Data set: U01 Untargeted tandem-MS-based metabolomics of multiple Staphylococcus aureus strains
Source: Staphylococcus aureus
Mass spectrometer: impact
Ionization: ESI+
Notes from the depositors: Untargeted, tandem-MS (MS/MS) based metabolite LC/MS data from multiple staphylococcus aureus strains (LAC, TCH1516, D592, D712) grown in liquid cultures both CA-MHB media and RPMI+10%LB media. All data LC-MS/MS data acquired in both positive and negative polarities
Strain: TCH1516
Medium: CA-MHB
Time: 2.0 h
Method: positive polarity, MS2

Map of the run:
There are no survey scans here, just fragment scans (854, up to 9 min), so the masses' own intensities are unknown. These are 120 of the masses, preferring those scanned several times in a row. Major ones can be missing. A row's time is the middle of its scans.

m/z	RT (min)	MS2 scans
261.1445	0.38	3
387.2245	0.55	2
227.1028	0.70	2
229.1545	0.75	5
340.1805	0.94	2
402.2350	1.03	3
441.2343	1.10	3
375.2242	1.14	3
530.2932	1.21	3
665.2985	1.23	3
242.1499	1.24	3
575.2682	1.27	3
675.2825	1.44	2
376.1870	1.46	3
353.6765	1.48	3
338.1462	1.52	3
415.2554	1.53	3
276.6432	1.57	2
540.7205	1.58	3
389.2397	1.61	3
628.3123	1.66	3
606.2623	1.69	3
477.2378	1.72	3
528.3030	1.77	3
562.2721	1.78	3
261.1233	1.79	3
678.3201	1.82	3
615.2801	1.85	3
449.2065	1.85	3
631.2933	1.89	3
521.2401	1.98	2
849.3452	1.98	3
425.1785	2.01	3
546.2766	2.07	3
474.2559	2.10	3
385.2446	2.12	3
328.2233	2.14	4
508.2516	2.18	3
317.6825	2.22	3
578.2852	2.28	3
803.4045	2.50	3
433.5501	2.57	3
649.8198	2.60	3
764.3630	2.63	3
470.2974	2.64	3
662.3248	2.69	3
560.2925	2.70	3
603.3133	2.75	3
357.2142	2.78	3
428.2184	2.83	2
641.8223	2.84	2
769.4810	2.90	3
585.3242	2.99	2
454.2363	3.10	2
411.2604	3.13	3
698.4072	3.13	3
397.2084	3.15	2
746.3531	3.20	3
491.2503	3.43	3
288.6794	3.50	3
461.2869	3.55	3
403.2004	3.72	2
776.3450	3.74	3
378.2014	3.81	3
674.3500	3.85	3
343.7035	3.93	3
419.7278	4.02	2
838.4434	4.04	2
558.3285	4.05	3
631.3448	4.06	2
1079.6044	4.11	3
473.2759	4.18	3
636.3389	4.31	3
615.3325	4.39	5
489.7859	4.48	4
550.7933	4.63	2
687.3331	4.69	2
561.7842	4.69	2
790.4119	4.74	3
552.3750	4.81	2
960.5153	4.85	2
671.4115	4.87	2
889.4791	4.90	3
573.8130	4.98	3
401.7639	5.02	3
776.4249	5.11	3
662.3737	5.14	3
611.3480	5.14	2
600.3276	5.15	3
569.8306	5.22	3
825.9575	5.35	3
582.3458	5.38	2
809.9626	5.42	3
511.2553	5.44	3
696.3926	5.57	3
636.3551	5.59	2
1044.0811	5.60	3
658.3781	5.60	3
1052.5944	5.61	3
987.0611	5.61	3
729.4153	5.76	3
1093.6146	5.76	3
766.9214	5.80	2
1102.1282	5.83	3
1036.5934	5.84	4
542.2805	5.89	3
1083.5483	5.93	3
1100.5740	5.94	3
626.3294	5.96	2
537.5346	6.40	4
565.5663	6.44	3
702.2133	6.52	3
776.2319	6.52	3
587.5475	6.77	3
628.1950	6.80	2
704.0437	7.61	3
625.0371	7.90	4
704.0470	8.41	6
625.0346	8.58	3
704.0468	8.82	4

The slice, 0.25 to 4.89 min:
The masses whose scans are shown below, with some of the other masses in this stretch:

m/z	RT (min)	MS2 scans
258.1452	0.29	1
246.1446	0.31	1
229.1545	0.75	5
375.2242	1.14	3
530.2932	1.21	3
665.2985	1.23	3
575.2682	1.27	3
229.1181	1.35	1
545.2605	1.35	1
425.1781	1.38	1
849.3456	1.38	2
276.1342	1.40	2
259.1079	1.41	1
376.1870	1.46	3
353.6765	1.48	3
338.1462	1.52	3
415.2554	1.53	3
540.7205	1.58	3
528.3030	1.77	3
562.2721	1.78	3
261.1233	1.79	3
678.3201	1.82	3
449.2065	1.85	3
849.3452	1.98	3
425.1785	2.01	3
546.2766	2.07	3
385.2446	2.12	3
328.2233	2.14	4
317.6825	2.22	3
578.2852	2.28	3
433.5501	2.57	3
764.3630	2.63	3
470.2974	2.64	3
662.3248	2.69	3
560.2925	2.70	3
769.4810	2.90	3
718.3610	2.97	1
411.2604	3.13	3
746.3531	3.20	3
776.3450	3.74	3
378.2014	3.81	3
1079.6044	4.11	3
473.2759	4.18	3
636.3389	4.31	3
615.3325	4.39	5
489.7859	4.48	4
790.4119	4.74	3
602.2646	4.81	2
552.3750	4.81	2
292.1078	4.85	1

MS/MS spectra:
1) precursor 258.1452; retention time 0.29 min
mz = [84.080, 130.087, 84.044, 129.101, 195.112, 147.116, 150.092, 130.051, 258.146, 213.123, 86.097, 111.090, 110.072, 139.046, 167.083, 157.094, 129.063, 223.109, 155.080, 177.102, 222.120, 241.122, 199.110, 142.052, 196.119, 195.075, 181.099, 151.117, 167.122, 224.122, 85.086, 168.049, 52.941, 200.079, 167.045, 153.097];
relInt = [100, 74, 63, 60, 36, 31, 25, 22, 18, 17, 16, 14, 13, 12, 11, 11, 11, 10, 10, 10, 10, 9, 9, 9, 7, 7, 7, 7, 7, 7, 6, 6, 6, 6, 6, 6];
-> The ion is C11H20N3O4+. Likely class: Carboxylic acids and derivatives.
Peak assignments:
- 258.146 C11H20N3O4+ precursor
- 213.123 C10H17N2O3+
- 195.112 C10H15N2O2+
- 195.075 C9H11N2O3+
- 177.102 C10H13N2O+
- 155.080 C7H11N2O2+
- 150.092 C9H12NO+
- 130.087 C6H12NO2+
- 129.101 C6H13N2O+
- 111.090 C6H11N2+
- 86.097 C5H12N+
- 84.080 C5H10N+
- 84.044 C4H6NO+

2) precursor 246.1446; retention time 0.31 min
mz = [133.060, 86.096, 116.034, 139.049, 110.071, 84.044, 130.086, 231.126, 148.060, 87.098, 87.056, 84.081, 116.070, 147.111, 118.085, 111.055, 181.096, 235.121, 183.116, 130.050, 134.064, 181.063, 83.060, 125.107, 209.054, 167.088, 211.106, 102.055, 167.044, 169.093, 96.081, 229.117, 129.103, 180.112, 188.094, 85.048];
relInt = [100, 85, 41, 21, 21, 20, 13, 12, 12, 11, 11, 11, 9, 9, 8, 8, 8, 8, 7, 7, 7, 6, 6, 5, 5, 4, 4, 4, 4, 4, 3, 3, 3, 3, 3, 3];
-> Ion C10H20N3O4+, likely [M+H]+ of C10H19N3O4; structure open. Likely class: Carboxylic acids and derivatives.
Ranked candidates for C10H19N3O4 [M+H]+:
- 14% leucylasparagine, CC(C)CC(N)C(=O)NC(CC(N)=O)C(=O)O
- 86% not listed
Peak assignments:
- 181.096 C9H13N2O2+
- 148.060 C5H10NO4+
- 147.111 C6H15N2O2+
- 133.060 C4H9N2O3+
- 130.086 C6H12NO2+
- 130.050 C5H8NO3+
- 125.107 C7H13N2+
- 118.085 C5H12NO2+
- 116.070 C5H10NO2+
- 116.034 C4H6NO3+
- 111.055 C5H7N2O+
- 110.071 C5H8N3+
- 87.056 C3H7N2O+
- 86.096 C5H12N+
- 84.081 C5H10N+
- 84.044 C4H6NO+
- 83.060 C4H7N2+

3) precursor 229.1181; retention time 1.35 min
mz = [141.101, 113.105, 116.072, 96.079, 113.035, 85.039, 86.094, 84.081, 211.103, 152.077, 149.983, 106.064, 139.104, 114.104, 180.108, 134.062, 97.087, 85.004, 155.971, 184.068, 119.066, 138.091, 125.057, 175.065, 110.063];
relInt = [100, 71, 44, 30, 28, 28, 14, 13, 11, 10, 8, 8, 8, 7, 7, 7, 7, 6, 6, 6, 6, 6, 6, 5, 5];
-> Ion C10H17N2O4+, likely [M+H]+ of C10H16N2O4; structure open.
Peak assignments:
- 141.101 C7H13N2O+
- 138.091 C8H12NO+
- 113.105 C6H13N2+
- 113.035 C4H5N2O2+
- 106.064 C7H8N+
- 85.039 C3H5N2O+
- 85.004 C2HN2O2+
- 84.081 C5H10N+

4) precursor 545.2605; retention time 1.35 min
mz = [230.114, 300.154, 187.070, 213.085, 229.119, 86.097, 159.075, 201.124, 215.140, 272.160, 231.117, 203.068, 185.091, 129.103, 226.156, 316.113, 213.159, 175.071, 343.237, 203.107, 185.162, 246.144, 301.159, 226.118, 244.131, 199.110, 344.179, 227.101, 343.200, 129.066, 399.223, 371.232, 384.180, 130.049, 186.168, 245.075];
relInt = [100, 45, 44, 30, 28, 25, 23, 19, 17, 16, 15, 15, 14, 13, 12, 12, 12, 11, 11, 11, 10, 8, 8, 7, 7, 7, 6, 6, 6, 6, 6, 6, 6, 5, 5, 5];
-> Fragments with one fitting formula: 130.049 C5H8NO3+, 86.097 C5H12N+. Often a marker: 86.097 (leucine or isoleucine immonium); isomers are possible. No confident formula. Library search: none.

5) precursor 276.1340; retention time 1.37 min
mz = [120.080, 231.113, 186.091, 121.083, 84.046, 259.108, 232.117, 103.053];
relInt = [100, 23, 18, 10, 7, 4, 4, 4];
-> [M+H]+ of C14H17N3O3; a weak lead is Cyclo(S-Phe-S-Gln), NC(=O)CCC1NC(=O)C(Cc2ccccc2)NC1=O or something close to it. Likely class: Carboxylic acids and derivatives.
Peak assignments:
- 259.108 C14H15N2O3+
- 231.113 C13H15N2O2+
- 186.091 C12H12NO+
- 120.080 C8H10N+

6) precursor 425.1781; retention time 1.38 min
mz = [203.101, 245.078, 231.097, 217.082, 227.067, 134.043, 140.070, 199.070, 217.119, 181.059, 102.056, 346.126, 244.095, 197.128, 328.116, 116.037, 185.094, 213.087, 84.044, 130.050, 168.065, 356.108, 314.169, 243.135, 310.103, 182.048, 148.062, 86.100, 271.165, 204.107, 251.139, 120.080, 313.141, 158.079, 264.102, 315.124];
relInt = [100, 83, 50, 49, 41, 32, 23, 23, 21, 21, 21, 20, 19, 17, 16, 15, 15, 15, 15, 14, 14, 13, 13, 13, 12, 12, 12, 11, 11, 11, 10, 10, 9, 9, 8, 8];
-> Fragments with one fitting formula: 120.080 C8H10N+, 102.056 C4H8NO2+, 84.044 C4H6NO+. No confident formula. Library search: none.

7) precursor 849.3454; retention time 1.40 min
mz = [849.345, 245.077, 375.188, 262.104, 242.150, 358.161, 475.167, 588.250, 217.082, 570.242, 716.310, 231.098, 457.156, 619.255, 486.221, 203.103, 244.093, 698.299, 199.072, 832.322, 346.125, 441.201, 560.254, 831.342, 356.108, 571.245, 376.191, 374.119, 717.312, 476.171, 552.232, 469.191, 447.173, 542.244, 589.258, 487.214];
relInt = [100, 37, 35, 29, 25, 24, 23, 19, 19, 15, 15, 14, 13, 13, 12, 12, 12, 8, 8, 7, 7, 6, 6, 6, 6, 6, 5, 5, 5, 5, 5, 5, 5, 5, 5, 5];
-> Ion formula probably C33H53N8O18+.
Peak assignments:
- 849.345 C33H53N8O18+ precursor
- 832.322 C33H50N7O18+
- 242.150 C11H20N3O3+

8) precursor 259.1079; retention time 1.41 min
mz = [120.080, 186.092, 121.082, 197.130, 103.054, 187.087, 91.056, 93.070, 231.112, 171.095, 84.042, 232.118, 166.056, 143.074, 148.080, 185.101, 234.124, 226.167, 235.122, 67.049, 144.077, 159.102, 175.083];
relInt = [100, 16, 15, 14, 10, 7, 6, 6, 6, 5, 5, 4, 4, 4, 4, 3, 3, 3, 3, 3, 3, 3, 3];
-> Elutes with scan 5, and the two masses fit one molecule, C14H17N3O3, as [M+H]+ there and [M+H-NH3]+ here. So this ion is probably C14H15N2O3+.
Peak assignments:
- 231.112 C13H15N2O2+
- 187.087 C11H11N2O+
- 186.092 C12H12NO+
- 120.080 C8H10N+
- 103.054 C8H7+
- 93.070 C7H9+

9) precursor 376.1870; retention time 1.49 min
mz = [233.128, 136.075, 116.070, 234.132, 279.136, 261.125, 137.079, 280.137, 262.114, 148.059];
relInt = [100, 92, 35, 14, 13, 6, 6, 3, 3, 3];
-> [M+H]+ of C19H25N3O5; a weak lead is Pro-Tyr-Pro, O=C(NC(Cc1ccc(O)cc1)C(=O)N1CCCC1C(=O)O)C1CCCN1 or something close to it. Likely class: Polypeptides.
Peak assignments:
- 233.128 C13H17N2O2+
- 136.075 C8H10NO+
- 116.070 C5H10NO2+

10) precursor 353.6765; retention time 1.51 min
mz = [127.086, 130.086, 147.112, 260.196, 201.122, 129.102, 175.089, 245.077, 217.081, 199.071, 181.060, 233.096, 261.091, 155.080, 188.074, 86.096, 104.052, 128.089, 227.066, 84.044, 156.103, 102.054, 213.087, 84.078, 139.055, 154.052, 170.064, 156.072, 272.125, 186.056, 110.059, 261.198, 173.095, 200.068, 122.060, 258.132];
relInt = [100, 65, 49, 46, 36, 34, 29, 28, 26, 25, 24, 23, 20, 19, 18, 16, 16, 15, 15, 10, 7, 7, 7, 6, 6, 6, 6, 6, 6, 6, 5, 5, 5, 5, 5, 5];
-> Fragments with one fitting formula: 102.054 C4H8NO2+, 86.096 C5H12N+, 84.044 C4H6NO+. Often a marker: 86.096 (leucine or isoleucine immonium); isomers are possible. No confident formula. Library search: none.

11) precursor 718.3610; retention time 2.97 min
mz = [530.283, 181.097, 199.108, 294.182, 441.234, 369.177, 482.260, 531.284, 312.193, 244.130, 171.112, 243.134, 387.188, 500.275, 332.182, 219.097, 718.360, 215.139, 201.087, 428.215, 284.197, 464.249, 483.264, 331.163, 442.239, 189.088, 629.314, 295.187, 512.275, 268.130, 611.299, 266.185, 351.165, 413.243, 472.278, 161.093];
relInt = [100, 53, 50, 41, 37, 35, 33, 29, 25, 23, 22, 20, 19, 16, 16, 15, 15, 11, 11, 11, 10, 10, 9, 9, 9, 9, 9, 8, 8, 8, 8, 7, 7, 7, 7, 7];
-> Ion C30H52N7O13+, likely [M+H]+ of C30H51N7O13; structure open. Likely class: Polypeptides.
Peak assignments:
- 718.360 C30H52N7O13+ precursor
- 629.314 C27H45N6O11+
- 611.299 C27H43N6O10+
- 428.215 C18H30N5O7+
- 284.197 C14H26N3O3+
- 266.185 C14H24N3O2+
- 215.139 C10H19N2O3+
- 199.108 C9H15N2O3+
- 189.088 C8H9N6+
- 181.097 C9H13N2O2+
- 171.112 C8H15N2O2+

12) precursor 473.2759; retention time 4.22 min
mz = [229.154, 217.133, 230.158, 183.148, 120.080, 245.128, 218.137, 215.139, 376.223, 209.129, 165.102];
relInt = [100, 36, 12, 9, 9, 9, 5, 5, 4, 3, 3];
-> Ion C25H37N4O5+, likely [M+H]+ of C25H36N4O5; structure open. Likely class: Polypeptides.
Ranked candidates for C25H36N4O5 [M+H]+:
- 19% CCC(C)C(NC(=O)C1CCCN1C(=O)C(Cc1ccccc1)NC(=O)C1CCCN1)C(=O)O (in silico)
- 3% CC(C)CC(NC(=O)C1CCCN1C(=O)C(Cc1ccccc1)NC(=O)C1CCCN1)C(=O)O (in silico)
- 78% not listed
Peak assignments:
- 245.128 C14H17N2O2+
- 229.154 C11H21N2O3+
- 217.133 C13H17N2O+
- 215.139 C10H19N2O3+
- 183.148 C10H19N2O+
- 120.080 C8H10N+

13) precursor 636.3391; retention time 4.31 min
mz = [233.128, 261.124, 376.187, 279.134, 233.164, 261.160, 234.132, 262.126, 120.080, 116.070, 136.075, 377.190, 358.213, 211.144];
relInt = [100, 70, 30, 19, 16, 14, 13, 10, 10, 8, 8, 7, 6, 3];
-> Ion C34H46N5O7+, likely [M+H]+ of C34H45N5O7; structure open.
Ranked candidates for C34H45N5O7 [M+H]+:
- 7% CCC(C)C(NC(=O)C(N)Cc1ccccc1)C(=O)N1CCCC1C(=O)NC(Cc1ccc(O)cc1)C(=O)N1CCCC1C(=O)O (in silico)
- 5% CC(C)CC(NC(=O)C(N)Cc1ccccc1)C(=O)N1CCCC1C(=O)NC(Cc1ccc(O)cc1)C(=O)N1CCCC1C(=O)O (in silico)
- 88% not listed
Peak assignments:
- 261.160 C15H21N2O2+
- 261.124 C14H17N2O3+
- 233.164 C14H21N2O+
- 233.128 C13H17N2O2+
- 136.075 C8H10NO+
- 120.080 C8H10N+
- 116.070 C5H10NO2+

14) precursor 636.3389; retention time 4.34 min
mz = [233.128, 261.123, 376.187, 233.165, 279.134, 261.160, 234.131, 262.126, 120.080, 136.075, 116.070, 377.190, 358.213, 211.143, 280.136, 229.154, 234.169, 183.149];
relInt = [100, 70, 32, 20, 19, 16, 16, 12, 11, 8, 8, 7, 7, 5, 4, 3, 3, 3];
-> Ion C34H46N5O7+, likely [M+H]+ of C34H45N5O7; structure open.
Ranked candidates for C34H45N5O7 [M+H]+:
- 7% CCC(C)C(NC(=O)C(N)Cc1ccccc1)C(=O)N1CCCC1C(=O)NC(Cc1ccc(O)cc1)C(=O)N1CCCC1C(=O)O (in silico)
- 5% CC(C)CC(NC(=O)C(N)Cc1ccccc1)C(=O)N1CCCC1C(=O)NC(Cc1ccc(O)cc1)C(=O)N1CCCC1C(=O)O (in silico)
- 88% not listed
Peak assignments:
- 261.160 C15H21N2O2+
- 261.123 C14H17N2O3+
- 233.165 C14H21N2O+
- 233.128 C13H17N2O2+
- 211.143 C11H19N2O2+
- 136.075 C8H10NO+
- 120.080 C8H10N+
- 116.070 C5H10NO2+

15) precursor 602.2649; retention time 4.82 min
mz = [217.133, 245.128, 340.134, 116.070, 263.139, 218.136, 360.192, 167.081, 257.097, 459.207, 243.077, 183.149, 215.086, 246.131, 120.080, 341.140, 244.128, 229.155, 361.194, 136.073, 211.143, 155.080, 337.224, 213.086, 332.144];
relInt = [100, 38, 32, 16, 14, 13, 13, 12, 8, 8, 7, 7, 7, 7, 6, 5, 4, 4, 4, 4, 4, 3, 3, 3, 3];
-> Ion C29H40N5O7S+, likely [M+H]+ of C29H39N5O7S; structure open.
Ranked candidates for C29H39N5O7S [M+H]+:
- 22% CSCCC(NC(=O)C1CCC(=O)N1)C(=O)N1CCCC1C(=O)NC(Cc1ccccc1)C(=O)N1CCCC1C(=O)O (in silico)
- 78% not listed
Peak assignments:
- 257.097 C16H17OS+
- 245.128 C14H17N2O2+
- 244.128 C10H18N3O4+
- 229.155 C11H21N2O3+
- 217.133 C13H17N2O+
- 183.149 C10H19N2O+
- 167.081 C8H11N2O2+
- 120.080 C8H10N+
- 116.070 C5H10NO2+

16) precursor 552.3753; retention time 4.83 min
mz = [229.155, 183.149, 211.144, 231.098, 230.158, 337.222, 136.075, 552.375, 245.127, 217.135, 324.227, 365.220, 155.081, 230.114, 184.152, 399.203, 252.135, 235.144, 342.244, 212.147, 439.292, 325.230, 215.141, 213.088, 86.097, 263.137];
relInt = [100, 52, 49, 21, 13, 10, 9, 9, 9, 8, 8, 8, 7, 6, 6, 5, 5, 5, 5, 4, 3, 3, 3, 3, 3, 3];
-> Ion C28H50N5O6+, likely [M+H]+ of C28H49N5O6; structure open.
Ranked candidates for C28H49N5O6 [M+H]+:
- 11% CC(C)CC(N)C(=O)N1CCCC1C(=O)NC(CC(C)C)C(=O)N1CCCC1C(=O)NC(CC(C)C)C(=O)O
- 4% CCC(C)C(N)C(=O)N1CCCC1C(=O)NC(C(=O)N1CCCC1C(=O)NC(C(=O)O)C(C)CC)C(C)CC (in silico)
- 85% not listed
Peak assignments:
- 552.375 C28H50N5O6+ precursor
- 342.244 C22H32NO2+
- 337.222 C17H29N4O3+
- 324.227 C17H30N3O3+
- 245.127 C14H17N2O2+
- 235.144 C13H19N2O2+
- 229.155 C11H21N2O3+
- 211.144 C11H19N2O2+
- 183.149 C10H19N2O+
- 155.081 C7H11N2O2+
- 136.075 C8H10NO+

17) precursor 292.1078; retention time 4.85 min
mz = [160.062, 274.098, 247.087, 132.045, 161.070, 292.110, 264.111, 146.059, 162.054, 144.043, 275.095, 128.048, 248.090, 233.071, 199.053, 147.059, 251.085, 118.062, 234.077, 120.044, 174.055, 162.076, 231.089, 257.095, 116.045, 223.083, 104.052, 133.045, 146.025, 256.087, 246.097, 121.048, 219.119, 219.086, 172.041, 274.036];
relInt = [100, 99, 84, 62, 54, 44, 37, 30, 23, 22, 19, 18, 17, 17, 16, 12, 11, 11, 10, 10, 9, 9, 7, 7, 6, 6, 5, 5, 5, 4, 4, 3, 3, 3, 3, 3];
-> Ion C17H14N3O2+, likely [M+H]+ of C17H13N3O2; structure open.
Peak assignments:
- 292.110 C17H14N3O2+ precursor
- 274.098 C17H12N3O+
- 264.111 C16H14N3O+
- 256.087 C17H10N3+
- 247.087 C16H11N2O+
- 233.071 C15H9N2O+
- 231.089 C16H11N2+
- 174.055 C10H8NO2+
- 162.054 C9H8NO2+
- 161.070 C9H9N2O+
- 146.059 C9H8NO+
- 144.043 C9H6NO+
- 132.045 C8H6NO+
- 128.048 C9H6N+
- 120.044 C7H6NO+
- 116.045 C3H6N3O2+

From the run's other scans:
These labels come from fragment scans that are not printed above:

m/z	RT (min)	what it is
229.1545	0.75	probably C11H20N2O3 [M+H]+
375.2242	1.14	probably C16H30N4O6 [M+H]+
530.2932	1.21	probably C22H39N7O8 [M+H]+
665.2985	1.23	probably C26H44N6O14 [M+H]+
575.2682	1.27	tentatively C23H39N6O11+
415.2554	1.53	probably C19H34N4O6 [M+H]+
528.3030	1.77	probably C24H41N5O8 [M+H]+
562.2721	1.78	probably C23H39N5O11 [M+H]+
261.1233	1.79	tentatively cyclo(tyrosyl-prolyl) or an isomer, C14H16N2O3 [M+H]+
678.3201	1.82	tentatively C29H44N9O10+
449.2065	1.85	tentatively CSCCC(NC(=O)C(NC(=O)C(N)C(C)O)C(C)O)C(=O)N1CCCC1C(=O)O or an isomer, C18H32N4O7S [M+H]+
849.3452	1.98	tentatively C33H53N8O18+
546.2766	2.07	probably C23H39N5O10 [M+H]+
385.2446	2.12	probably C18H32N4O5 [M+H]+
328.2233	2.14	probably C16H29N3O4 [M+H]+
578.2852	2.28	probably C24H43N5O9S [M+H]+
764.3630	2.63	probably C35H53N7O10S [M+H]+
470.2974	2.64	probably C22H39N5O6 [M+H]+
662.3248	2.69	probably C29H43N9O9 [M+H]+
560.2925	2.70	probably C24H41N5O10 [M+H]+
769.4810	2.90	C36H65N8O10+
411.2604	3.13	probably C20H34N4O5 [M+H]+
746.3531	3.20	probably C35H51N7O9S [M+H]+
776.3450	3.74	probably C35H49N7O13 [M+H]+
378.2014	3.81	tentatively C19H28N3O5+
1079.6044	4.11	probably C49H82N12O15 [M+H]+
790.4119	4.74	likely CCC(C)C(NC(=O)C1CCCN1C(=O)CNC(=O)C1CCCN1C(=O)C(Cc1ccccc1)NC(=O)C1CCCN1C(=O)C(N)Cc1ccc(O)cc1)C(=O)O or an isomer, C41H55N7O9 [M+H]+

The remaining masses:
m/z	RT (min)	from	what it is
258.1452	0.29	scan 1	C11H20N3O4+
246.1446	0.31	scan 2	probably C10H19N3O4 [M+H]+
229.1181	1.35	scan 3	probably C10H16N2O4 [M+H]+
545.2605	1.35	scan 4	unknown
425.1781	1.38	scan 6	unknown
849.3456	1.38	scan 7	tentatively C33H53N8O18+
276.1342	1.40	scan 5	tentatively Cyclo(S-Phe-S-Gln) or an isomer, C14H17N3O3 [M+H]+
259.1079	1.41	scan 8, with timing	probably [M+H-NH3]+ of the molecule that gives 276.1342 (tentatively Cyclo(S-Phe-S-Gln) or an isomer)
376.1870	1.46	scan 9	tentatively Pro-Tyr-Pro or an isomer, C19H25N3O5 [M+H]+
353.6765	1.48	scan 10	unknown
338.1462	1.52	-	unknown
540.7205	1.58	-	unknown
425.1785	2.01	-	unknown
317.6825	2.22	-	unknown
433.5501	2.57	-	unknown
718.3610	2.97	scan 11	probably C30H51N7O13 [M+H]+
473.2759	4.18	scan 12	probably C25H36N4O5 [M+H]+
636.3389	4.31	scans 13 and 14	probably C34H45N5O7 [M+H]+
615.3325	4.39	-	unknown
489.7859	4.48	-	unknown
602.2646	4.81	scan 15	probably C29H39N5O7S [M+H]+
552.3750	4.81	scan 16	probably C28H49N5O6 [M+H]+
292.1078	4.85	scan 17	probably C17H13N3O2 [M+H]+

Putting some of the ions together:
- At 1.40 min, 2 masses probably come from one molecule, tentatively Cyclo(S-Phe-S-Gln) or an isomer (C14H17N3O3): 276.1342 [M+H]+ and 259.1079 [M+H-NH3]+.